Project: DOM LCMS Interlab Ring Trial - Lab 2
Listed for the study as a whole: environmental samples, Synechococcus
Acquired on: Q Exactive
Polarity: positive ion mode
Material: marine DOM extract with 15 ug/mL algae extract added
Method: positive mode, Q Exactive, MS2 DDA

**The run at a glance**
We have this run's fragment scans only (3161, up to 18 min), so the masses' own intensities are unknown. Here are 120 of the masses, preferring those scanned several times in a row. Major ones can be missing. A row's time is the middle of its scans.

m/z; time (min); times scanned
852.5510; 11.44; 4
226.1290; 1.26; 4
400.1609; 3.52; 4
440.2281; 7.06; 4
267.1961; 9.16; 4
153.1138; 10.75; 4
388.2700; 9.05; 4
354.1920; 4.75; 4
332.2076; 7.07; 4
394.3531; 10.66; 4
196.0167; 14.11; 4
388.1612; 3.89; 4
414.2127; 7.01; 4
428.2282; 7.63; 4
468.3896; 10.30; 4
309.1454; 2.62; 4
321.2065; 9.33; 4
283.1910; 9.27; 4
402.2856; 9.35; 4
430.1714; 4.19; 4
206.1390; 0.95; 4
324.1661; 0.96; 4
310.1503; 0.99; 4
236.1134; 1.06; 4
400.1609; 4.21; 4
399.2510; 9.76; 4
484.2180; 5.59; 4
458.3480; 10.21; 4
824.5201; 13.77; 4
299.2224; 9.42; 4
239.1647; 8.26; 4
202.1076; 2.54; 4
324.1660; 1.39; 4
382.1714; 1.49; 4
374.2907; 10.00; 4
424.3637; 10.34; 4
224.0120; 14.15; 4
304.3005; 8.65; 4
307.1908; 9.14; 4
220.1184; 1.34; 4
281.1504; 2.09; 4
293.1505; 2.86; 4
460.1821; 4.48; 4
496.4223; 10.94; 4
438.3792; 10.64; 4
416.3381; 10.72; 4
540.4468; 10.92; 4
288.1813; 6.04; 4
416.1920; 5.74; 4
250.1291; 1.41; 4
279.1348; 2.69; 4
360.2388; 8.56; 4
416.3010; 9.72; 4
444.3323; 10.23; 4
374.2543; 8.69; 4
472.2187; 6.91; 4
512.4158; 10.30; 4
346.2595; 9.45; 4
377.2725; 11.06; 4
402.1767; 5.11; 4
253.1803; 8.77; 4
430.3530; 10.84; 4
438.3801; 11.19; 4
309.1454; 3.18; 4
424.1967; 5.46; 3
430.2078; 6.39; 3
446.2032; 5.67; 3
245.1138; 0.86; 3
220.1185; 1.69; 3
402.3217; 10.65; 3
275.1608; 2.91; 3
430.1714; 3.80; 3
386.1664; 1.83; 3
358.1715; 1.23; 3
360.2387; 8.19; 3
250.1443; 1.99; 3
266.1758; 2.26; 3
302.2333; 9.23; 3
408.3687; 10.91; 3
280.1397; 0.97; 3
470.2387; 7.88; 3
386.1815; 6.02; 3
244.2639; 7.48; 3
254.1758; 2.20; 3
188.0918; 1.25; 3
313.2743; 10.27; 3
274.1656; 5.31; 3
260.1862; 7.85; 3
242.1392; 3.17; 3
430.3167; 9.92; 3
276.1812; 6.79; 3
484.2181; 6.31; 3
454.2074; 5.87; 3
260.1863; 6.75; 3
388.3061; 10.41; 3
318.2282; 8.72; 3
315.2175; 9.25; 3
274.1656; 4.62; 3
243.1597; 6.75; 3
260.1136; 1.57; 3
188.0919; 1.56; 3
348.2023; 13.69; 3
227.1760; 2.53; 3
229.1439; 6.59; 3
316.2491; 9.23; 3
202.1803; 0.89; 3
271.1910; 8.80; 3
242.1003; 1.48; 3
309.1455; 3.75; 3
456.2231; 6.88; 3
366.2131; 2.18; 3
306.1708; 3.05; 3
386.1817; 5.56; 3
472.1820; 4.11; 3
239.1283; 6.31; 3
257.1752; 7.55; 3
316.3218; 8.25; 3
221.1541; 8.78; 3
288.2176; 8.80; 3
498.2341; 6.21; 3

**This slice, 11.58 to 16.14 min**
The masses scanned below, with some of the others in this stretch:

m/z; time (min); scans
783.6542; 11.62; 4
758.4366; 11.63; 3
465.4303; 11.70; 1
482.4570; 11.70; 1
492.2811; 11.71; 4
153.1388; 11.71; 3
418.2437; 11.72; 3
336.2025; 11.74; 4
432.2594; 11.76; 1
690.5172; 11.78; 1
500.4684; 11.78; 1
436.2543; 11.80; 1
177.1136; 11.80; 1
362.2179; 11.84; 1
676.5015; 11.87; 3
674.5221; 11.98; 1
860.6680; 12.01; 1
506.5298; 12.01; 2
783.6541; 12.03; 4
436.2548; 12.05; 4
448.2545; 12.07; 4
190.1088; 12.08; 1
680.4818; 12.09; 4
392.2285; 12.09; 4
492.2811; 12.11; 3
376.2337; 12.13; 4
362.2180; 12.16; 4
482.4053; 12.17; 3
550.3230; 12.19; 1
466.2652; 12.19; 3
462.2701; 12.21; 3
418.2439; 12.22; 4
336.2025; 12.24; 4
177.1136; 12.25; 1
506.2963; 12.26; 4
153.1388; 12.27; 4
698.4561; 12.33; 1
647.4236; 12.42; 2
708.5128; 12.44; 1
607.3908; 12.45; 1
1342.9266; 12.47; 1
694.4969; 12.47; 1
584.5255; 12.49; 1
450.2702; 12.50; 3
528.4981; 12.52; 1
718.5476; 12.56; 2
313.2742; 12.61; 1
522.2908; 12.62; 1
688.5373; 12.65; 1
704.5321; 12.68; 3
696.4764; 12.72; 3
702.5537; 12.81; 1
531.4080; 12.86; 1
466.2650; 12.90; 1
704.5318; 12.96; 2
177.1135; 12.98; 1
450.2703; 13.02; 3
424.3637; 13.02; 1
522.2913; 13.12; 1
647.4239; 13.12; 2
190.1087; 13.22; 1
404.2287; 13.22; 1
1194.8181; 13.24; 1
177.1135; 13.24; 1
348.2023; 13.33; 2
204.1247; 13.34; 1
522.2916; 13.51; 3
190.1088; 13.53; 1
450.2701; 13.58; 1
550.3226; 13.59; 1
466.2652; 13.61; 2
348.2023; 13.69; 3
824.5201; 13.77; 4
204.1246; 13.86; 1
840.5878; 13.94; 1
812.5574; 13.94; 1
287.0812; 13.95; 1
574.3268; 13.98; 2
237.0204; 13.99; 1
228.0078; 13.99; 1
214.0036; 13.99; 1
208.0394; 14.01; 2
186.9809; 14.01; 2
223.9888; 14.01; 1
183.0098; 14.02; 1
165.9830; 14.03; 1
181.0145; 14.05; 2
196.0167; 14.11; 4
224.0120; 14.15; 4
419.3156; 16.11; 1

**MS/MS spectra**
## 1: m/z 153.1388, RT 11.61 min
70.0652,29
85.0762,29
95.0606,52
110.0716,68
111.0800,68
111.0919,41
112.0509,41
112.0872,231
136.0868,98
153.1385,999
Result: Best ion formula, uncertain: C9H17N2+.

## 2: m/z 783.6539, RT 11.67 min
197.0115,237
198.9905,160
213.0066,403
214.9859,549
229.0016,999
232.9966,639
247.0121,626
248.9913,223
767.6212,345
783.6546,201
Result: No confident match or formula.

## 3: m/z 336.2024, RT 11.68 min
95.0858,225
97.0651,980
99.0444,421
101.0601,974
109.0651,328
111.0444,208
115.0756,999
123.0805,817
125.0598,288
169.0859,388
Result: C15H30NO7+; most likely C15H26O7 as [M+NH4]+. No structure assigned.
Fragment ions: 95.0858 C7H11+; 97.0651 C6H9O+; 99.0444 C5H7O2+; 101.0601 C5H9O2+; 109.0651 C7H9O+; 111.0444 C6H7O2+; 115.0756 C6H11O2+; 125.0598 C7H9O2+; 169.0859 C9H13O3+

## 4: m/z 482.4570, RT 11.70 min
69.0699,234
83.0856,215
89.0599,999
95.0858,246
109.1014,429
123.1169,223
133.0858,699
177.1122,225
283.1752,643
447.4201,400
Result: Best ion formula, uncertain: C30H60NO3+.
Fragment ions: 69.0699 C5H9+; 83.0856 C6H11+; 95.0858 C7H11+; 109.1014 C8H13+; 123.1169 C9H15+; 447.4201 C30H55O2+

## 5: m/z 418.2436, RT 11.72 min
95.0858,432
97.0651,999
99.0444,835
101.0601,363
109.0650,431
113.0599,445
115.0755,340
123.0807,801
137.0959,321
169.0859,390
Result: Best ion formula, uncertain: C20H36NO8+.
Fragment ions: 95.0858 C7H11+; 97.0651 C6H9O+; 99.0444 C5H7O2+; 101.0601 C5H9O2+; 109.0650 C7H9O+; 113.0599 C6H9O2+; 115.0755 C6H11O2+; 137.0959 C9H13O+; 169.0859 C9H13O3+

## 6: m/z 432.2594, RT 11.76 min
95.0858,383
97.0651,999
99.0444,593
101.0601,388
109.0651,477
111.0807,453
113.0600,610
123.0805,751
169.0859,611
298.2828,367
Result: C21H38NO8+; most likely C21H34O8 as [M+NH4]+. No structure assigned.
Fragment ions: 95.0858 C7H11+; 97.0651 C6H9O+; 99.0444 C5H7O2+; 101.0601 C5H9O2+; 109.0651 C7H9O+; 111.0807 C7H11O+; 113.0600 C6H9O2+; 169.0859 C9H13O3+

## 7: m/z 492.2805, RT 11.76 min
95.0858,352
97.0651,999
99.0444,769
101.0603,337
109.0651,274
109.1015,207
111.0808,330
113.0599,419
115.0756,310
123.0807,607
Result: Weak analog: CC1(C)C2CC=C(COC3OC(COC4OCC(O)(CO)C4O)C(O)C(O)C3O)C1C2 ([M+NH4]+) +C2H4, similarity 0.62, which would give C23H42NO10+. Candidate ion formulas, none certain: C23H42NO10+ 0.79; C27H42NO5S+ 0.15. Top candidate: [M+NH4]+ of C23H38O10. If C23H42NO10+: assigned ions: 115.0756 C6H11O2+, 113.0599 C6H9O2+, 111.0808 C7H11O+, 109.1015 C8H13+, 109.0651 C7H9O+, 101.0603 C5H9O2+, 99.0444 C5H7O2+, 97.0651 C6H9O+, 95.0858 C7H11+.

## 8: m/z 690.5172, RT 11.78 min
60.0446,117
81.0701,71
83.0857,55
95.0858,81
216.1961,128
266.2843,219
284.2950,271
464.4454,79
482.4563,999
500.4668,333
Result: Probably HexCer 31:1;O4, C37H71NO10, as [M+H]+.
Fragment ions: 60.0446 C2H6NO+; 81.0701 C6H9+; 83.0857 C6H11+; 95.0858 C7H11+; 216.1961 C12H26NO2+; 266.2843 C18H36N+; 284.2950 C18H38NO+; 464.4454 C30H58NO2+; 482.4563 C30H60NO3+; 500.4668 C30H62NO4+

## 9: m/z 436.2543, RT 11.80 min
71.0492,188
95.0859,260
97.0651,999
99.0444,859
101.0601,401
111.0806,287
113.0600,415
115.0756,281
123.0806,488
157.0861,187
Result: C20H38NO9+; most likely C20H34O9 as [M+NH4]+. No structure assigned.
Fragment ions: 71.0492 C4H7O+; 95.0859 C7H11+; 97.0651 C6H9O+; 99.0444 C5H7O2+; 101.0601 C5H9O2+; 111.0806 C7H11O+; 113.0600 C6H9O2+; 115.0756 C6H11O2+; 157.0861 C8H13O3+

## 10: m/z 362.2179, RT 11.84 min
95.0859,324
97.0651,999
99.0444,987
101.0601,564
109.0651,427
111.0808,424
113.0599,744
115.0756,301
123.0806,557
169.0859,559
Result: C17H32NO7+; most likely C17H28O7 as [M+NH4]+. No structure assigned.
Fragment ions: 95.0859 C7H11+; 97.0651 C6H9O+; 99.0444 C5H7O2+; 101.0601 C5H9O2+; 109.0651 C7H9O+; 111.0808 C7H11O+; 113.0599 C6H9O2+; 115.0756 C6H11O2+; 169.0859 C9H13O3+

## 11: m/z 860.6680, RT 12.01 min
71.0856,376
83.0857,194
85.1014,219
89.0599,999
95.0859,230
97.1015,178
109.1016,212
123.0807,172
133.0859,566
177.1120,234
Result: C44H94NO14+; most likely C44H90O14 as [M+NH4]+. No structure assigned.
Fragment ions: 71.0856 C5H11+; 83.0857 C6H11+; 85.1014 C6H13+; 89.0599 C4H9O2+; 95.0859 C7H11+; 97.1015 C7H13+; 109.1016 C8H13+; 133.0859 C6H13O3+; 177.1120 C8H17O4+
Chance of each structure for C44H90O14 [M+NH4]+: 51% CCCCCCCCCCCCCCCCCCOCCOCCOCCOCCOCCOCCOCCOCCOCCOCCOCCOCCOCCO; 49% none of these

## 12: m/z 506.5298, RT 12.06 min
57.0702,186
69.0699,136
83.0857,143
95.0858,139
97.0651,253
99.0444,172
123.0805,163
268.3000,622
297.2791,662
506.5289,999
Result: Best ion formula, uncertain: C34H68NO+.
Fragment ions: 57.0702 C4H9+; 69.0699 C5H9+; 83.0857 C6H11+; 95.0858 C7H11+; 97.0651 C6H9O+; 268.3000 C18H38N+; 506.5289 C34H68NO+ precursor
Chance of each structure for C34H67NO [M+H]+: 46% N-[(Z)-octadec-9-enyl]hexadecanamide, CCCCCCCCC=CCCCCCCCCNC(=O)CCCCCCCCCCCCCCC; 54% none of these

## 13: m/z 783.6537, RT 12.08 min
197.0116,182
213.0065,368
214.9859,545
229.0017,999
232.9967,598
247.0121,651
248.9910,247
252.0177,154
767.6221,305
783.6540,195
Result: No annotation.

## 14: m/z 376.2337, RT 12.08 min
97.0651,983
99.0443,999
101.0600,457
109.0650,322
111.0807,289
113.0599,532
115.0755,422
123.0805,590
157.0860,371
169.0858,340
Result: Best ion formula, uncertain: C18H34NO7+.
Fragment ions: 97.0651 C6H9O+; 99.0443 C5H7O2+; 101.0600 C5H9O2+; 109.0650 C7H9O+; 111.0807 C7H11O+; 113.0599 C6H9O2+; 115.0755 C6H11O2+; 157.0860 C8H13O3+; 169.0858 C9H13O3+
Chance of each structure for C18H30O7 [M+NH4]+: 12% COC(=O)C=C(C)C(O)C1OCC(CC=CC(C)C(C)O)C(O)C1O; 3% COC(=O)C(C)C(OC(=O)CC1OC(C)(C)OC1C)C(C)CCC=O; 85% none of these

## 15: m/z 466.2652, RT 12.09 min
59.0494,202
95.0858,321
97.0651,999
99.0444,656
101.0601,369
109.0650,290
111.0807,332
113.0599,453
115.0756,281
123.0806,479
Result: C21H40NO10+; most likely C21H36O10 as [M+NH4]+. No structure assigned.
Fragment ions: 59.0494 C3H7O+; 95.0858 C7H11+; 97.0651 C6H9O+; 99.0444 C5H7O2+; 101.0601 C5H9O2+; 109.0650 C7H9O+; 111.0807 C7H11O+; 113.0599 C6H9O2+; 115.0756 C6H11O2+

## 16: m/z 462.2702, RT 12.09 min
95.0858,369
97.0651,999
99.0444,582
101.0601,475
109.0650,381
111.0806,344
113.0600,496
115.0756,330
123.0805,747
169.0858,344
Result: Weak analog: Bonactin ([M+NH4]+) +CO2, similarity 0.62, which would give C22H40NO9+. Candidate ion formulas, none certain: C22H40NO9+ 0.80. Top candidate: [M+NH4]+ of C22H36O9. If C22H40NO9+: fragment formulas: 169.0858 C9H13O3+, 115.0756 C6H11O2+, 113.0600 C6H9O2+, 111.0806 C7H11O+, 109.0650 C7H9O+, 101.0601 C5H9O2+, 99.0444 C5H7O2+, 97.0651 C6H9O+, 95.0858 C7H11+.

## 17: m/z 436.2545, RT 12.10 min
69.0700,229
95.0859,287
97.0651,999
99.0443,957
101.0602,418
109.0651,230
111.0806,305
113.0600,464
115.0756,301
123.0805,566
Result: C20H38NO9+; most likely C20H34O9 as [M+NH4]+. No structure assigned.
Fragment ions: 69.0700 C5H9+; 95.0859 C7H11+; 97.0651 C6H9O+; 99.0443 C5H7O2+; 101.0602 C5H9O2+; 109.0651 C7H9O+; 111.0806 C7H11O+; 113.0600 C6H9O2+; 115.0756 C6H11O2+

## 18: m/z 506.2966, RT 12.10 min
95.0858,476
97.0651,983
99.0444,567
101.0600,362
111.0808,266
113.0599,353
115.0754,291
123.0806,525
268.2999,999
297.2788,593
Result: Candidate ion formulas, none certain: C24H44NO10+ 0.84. Top candidate: [M+NH4]+ of C24H40O10. If C24H44NO10+: assigned product ions: 297.2788 C19H37O2+, 268.2999 C18H38N+, 115.0754 C6H11O2+, 113.0599 C6H9O2+, 111.0808 C7H11O+, 101.0600 C5H9O2+, 99.0444 C5H7O2+, 97.0651 C6H9O+, 95.0858 C7H11+.

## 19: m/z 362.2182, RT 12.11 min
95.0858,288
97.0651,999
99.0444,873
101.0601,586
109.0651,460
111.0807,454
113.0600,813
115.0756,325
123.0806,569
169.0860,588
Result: C17H32NO7+; most likely C17H28O7 as [M+NH4]+. No structure assigned.
Fragment ions: 95.0858 C7H11+; 97.0651 C6H9O+; 99.0444 C5H7O2+; 101.0601 C5H9O2+; 109.0651 C7H9O+; 111.0807 C7H11O+; 113.0600 C6H9O2+; 115.0756 C6H11O2+; 169.0860 C9H13O3+

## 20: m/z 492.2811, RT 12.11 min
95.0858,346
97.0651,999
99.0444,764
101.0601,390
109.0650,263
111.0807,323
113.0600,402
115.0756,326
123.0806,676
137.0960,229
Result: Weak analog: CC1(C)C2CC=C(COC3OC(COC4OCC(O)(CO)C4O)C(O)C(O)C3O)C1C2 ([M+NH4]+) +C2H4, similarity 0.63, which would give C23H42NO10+. Candidate ion formulas, none certain: C23H42NO10+ 0.89. Top candidate: [M+NH4]+ of C23H38O10. If C23H42NO10+: fragment formulas: 137.0960 C9H13O+, 115.0756 C6H11O2+, 113.0600 C6H9O2+, 111.0807 C7H11O+, 109.0650 C7H9O+, 101.0601 C5H9O2+, 99.0444 C5H7O2+, 97.0651 C6H9O+, 95.0858 C7H11+.

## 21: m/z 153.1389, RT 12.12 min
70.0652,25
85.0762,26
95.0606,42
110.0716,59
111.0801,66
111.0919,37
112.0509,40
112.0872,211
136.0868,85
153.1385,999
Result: Best ion formula, uncertain: C9H17N2+.

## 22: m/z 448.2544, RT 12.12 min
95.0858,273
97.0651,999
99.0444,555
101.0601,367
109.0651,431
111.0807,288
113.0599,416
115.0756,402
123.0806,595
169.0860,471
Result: Best ion formula, uncertain: C21H38NO9+. This ion alone may not settle the call.
Fragment ions: 95.0858 C7H11+; 97.0651 C6H9O+; 99.0444 C5H7O2+; 101.0601 C5H9O2+; 109.0651 C7H9O+; 111.0807 C7H11O+; 113.0599 C6H9O2+; 115.0756 C6H11O2+; 169.0860 C9H13O3+

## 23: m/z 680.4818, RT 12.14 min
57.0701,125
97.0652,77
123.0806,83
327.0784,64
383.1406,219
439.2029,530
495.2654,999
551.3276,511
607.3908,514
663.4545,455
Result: Likely Tris(2,4-di-tert-butylphenyl)phosphate, CC(C)(C)c1ccc(OP(=O)(Oc2ccc(C(C)(C)C)cc2C(C)(C)C)Oc2ccc(C(C)(C)C)cc2C(C)(C)C)c(C(C)(C)C)c1 (C42H63O4P, [M+NH4]+). Class: Organic phosphoric acids and derivatives.
Fragment ions: 57.0701 C4H9+ from *C(C)(C)C; 97.0652 C6H9O+; 327.0784 C18H16O4P+; 383.1406 C22H24O4P+; 439.2029 C26H32O4P+; 495.2654 C30H40O4P+; 551.3276 C34H48O4P+; 607.3908 C38H56O4P+; 663.4545 C42H64O4P+
Chance of each structure for C42H63O4P [M+NH4]+: 82% Tris(2,4-di-tert-butylphenyl)phosphate, CC(C)(C)c1ccc(OP(=O)(Oc2ccc(C(C)(C)C)cc2C(C)(C)C)Oc2ccc(C(C)(C)C)cc2C(C)(C)C)c(C(C)(C)C)c1; 18% none of these

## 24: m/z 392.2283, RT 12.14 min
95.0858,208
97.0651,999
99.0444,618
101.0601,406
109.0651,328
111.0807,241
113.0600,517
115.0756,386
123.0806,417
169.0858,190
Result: Best ion formula, uncertain: C18H34NO8+.
Fragment ions: 95.0858 C7H11+; 97.0651 C6H9O+; 99.0444 C5H7O2+; 101.0601 C5H9O2+; 109.0651 C7H9O+; 111.0807 C7H11O+; 113.0600 C6H9O2+; 115.0756 C6H11O2+; 169.0858 C9H13O3+

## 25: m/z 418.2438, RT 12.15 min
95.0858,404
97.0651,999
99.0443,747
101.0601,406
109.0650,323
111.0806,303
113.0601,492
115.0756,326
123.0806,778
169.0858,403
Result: Best ion formula, uncertain: C20H36NO8+.
Fragment ions: 95.0858 C7H11+; 97.0651 C6H9O+; 99.0443 C5H7O2+; 101.0601 C5H9O2+; 109.0650 C7H9O+; 111.0806 C7H11O+; 113.0601 C6H9O2+; 115.0756 C6H11O2+; 169.0858 C9H13O3+

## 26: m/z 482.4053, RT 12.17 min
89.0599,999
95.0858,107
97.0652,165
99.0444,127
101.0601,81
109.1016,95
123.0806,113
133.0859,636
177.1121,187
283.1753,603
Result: C25H56NO7+; most likely C25H52O7 as [M+NH4]+. No structure assigned.
Fragment ions: 95.0858 C7H11+; 97.0652 C6H9O+; 99.0444 C5H7O2+; 101.0601 C5H9O2+; 109.1016 C8H13+; 283.1753 C12H27O7+
Chance of each structure for C25H52O7 [M+NH4]+: 13% CCCCCCCCCCCCCOCCOCCOCCOCCOCCOCCO; 7% CCCCCCCCCCCC(C)OCCOCCOCCOCCOCCOCCO (in silico); 80% none of these

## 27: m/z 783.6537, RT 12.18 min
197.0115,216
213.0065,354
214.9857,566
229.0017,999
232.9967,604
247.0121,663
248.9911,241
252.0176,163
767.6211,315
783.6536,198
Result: Not annotated.

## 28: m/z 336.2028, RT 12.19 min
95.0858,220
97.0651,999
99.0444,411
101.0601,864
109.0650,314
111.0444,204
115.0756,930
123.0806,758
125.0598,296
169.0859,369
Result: C15H30NO7+; most likely C15H26O7 as [M+NH4]+. No structure assigned.
Fragment ions: 95.0858 C7H11+; 97.0651 C6H9O+; 99.0444 C5H7O2+; 101.0601 C5H9O2+; 109.0650 C7H9O+; 111.0444 C6H7O2+; 115.0756 C6H11O2+; 125.0598 C7H9O2+; 169.0859 C9H13O3+

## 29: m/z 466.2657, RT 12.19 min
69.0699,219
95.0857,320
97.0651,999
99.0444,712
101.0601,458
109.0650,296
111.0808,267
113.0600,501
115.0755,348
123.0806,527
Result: C21H40NO10+; most likely C21H36O10 as [M+NH4]+. No structure assigned.
Fragment ions: 69.0699 C5H9+; 95.0857 C7H11+; 97.0651 C6H9O+; 99.0444 C5H7O2+; 101.0601 C5H9O2+; 109.0650 C7H9O+; 111.0808 C7H11O+; 113.0600 C6H9O2+; 115.0755 C6H11O2+

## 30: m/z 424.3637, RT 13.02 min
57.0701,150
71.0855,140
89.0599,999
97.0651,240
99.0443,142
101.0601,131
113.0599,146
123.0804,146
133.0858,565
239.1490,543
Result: [M+NH4]+ of C22H46O6; a weak lead is Laureth-5, CCCCCCCCCCCCOCCOCCOCCOCCOCCO or something close to it.
Fragment ions: 57.0701 C4H9+; 71.0855 C5H11+; 97.0651 C6H9O+; 99.0443 C5H7O2+; 101.0601 C5H9O2+; 113.0599 C6H9O2+; 239.1490 C10H23O6+

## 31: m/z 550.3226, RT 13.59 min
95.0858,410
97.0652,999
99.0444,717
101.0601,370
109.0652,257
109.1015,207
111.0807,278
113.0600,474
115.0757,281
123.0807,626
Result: Candidate ion formulas, none certain: C26H48NO11+ 0.84. Top candidate: [M+NH4]+ of C26H44O11. If C26H48NO11+: fragments: 115.0757 C6H11O2+, 113.0600 C6H9O2+, 111.0807 C7H11O+, 109.1015 C8H13+, 109.0652 C7H9O+, 101.0601 C5H9O2+, 99.0444 C5H7O2+, 97.0652 C6H9O+, 95.0858 C7H11+.

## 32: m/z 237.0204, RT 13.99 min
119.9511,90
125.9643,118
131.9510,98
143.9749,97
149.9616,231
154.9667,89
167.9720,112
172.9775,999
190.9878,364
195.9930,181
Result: Reads as inorganic or metal-containing ion.

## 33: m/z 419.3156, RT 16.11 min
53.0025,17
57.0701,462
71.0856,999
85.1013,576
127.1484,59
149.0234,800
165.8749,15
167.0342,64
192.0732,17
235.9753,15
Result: C26H43O4+; most likely C26H42O4 as [M+H]+. No structure assigned.
Fragment ions: 57.0701 C4H9+; 71.0856 C5H11+; 85.1013 C6H13+; 127.1484 C9H19+; 149.0234 C8H5O3+; 167.0342 C8H7O4+

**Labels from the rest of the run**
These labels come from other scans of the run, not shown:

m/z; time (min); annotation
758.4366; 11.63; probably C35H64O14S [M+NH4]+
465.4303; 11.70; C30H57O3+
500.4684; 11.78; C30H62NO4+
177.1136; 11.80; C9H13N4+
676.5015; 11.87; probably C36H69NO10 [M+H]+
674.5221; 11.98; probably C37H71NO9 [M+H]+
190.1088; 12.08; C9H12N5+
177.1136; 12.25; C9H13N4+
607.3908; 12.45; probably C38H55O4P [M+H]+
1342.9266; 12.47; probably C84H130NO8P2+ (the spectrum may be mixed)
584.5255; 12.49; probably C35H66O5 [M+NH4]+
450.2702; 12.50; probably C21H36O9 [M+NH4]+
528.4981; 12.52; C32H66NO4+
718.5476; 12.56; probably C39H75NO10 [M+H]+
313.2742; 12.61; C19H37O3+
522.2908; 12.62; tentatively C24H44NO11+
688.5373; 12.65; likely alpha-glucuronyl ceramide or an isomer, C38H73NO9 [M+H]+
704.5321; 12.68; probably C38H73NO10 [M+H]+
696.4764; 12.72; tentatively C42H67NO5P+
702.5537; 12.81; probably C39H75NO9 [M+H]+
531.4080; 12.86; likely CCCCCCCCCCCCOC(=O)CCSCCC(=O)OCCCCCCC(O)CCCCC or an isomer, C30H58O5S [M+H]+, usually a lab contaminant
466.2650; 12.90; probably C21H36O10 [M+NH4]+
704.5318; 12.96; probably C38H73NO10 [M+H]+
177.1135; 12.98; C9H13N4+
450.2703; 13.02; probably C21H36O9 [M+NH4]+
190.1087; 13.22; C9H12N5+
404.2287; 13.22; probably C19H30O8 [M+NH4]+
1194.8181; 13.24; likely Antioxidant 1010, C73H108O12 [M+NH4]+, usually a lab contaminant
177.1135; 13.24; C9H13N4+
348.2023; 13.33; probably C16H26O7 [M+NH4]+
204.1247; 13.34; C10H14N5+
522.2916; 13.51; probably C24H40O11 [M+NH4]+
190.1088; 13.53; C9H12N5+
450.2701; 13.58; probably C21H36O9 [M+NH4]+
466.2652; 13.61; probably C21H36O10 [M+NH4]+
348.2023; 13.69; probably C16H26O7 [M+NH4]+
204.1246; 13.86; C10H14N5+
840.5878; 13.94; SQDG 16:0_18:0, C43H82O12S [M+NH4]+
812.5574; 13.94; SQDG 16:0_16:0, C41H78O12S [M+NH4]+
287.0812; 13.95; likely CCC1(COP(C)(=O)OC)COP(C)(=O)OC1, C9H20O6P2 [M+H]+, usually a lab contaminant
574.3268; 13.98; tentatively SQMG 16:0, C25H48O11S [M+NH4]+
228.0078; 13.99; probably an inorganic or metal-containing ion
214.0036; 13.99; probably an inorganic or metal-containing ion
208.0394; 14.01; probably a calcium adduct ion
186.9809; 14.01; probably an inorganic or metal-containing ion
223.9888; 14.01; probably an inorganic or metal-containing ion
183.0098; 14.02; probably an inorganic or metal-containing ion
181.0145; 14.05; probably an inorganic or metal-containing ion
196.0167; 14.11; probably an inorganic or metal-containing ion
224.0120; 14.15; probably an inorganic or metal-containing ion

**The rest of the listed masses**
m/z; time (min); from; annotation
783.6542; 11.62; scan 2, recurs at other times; unassigned (perhaps background, or a peak's tail)
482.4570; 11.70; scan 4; tentatively C30H60NO3+
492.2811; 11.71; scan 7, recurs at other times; unassigned (perhaps background, or a peak's tail)
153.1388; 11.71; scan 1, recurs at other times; tentatively C9H17N2+ (perhaps background, or a peak's tail)
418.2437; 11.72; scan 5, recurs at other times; tentatively C20H36NO8+ (perhaps background, or a peak's tail)
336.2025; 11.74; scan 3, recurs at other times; probably C15H26O7 [M+NH4]+ (perhaps background, or a peak's tail)
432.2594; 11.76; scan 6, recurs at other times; probably C21H34O8 [M+NH4]+ (perhaps background, or a peak's tail)
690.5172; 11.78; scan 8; likely HexCer 31:1;O4, C37H71NO10 [M+H]+
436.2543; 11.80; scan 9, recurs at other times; probably C20H34O9 [M+NH4]+ (perhaps background, or a peak's tail)
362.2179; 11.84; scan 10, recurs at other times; probably C17H28O7 [M+NH4]+ (perhaps background, or a peak's tail)
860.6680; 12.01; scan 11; probably C44H90O14 [M+NH4]+
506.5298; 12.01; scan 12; tentatively C34H68NO+
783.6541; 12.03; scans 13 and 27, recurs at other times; unassigned (perhaps background, or a peak's tail)
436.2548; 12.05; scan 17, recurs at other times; probably C20H34O9 [M+NH4]+ (perhaps background, or a peak's tail)
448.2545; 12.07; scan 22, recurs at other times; tentatively C21H38NO9+ (perhaps background, or a peak's tail)
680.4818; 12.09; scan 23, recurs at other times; likely Tris(2,4-di-tert-butylphenyl)phosphate, C42H63O4P [M+NH4]+, usually a lab contaminant (perhaps background, or a peak's tail)
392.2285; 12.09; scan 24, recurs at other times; tentatively C18H34NO8+ (perhaps background, or a peak's tail)
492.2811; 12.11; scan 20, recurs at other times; unassigned (perhaps background, or a peak's tail)
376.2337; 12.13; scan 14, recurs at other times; tentatively C18H34NO7+ (perhaps background, or a peak's tail)
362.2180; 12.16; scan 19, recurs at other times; probably C17H28O7 [M+NH4]+ (perhaps background, or a peak's tail)
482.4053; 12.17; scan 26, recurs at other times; probably C25H52O7 [M+NH4]+ (perhaps background, or a peak's tail)
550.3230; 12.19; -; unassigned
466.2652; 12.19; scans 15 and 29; probably C21H36O10 [M+NH4]+
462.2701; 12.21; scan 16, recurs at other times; unassigned (perhaps background, or a peak's tail)
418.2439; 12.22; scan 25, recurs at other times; tentatively C20H36NO8+ (perhaps background, or a peak's tail)
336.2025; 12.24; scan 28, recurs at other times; probably C15H26O7 [M+NH4]+ (perhaps background, or a peak's tail)
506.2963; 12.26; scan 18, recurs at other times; unassigned (perhaps background, or a peak's tail)
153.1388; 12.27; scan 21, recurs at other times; tentatively C9H17N2+ (perhaps background, or a peak's tail)
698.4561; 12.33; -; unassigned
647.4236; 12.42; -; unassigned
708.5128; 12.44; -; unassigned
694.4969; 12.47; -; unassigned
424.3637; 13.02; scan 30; tentatively Laureth-5 or an isomer, C22H46O6 [M+NH4]+, usually a lab contaminant
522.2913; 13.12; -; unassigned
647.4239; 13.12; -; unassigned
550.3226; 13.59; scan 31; unassigned
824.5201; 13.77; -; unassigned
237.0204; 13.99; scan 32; probably an inorganic or metal-containing ion
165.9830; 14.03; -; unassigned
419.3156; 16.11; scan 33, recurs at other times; probably C26H42O4 [M+H]+ (perhaps background, or a peak's tail)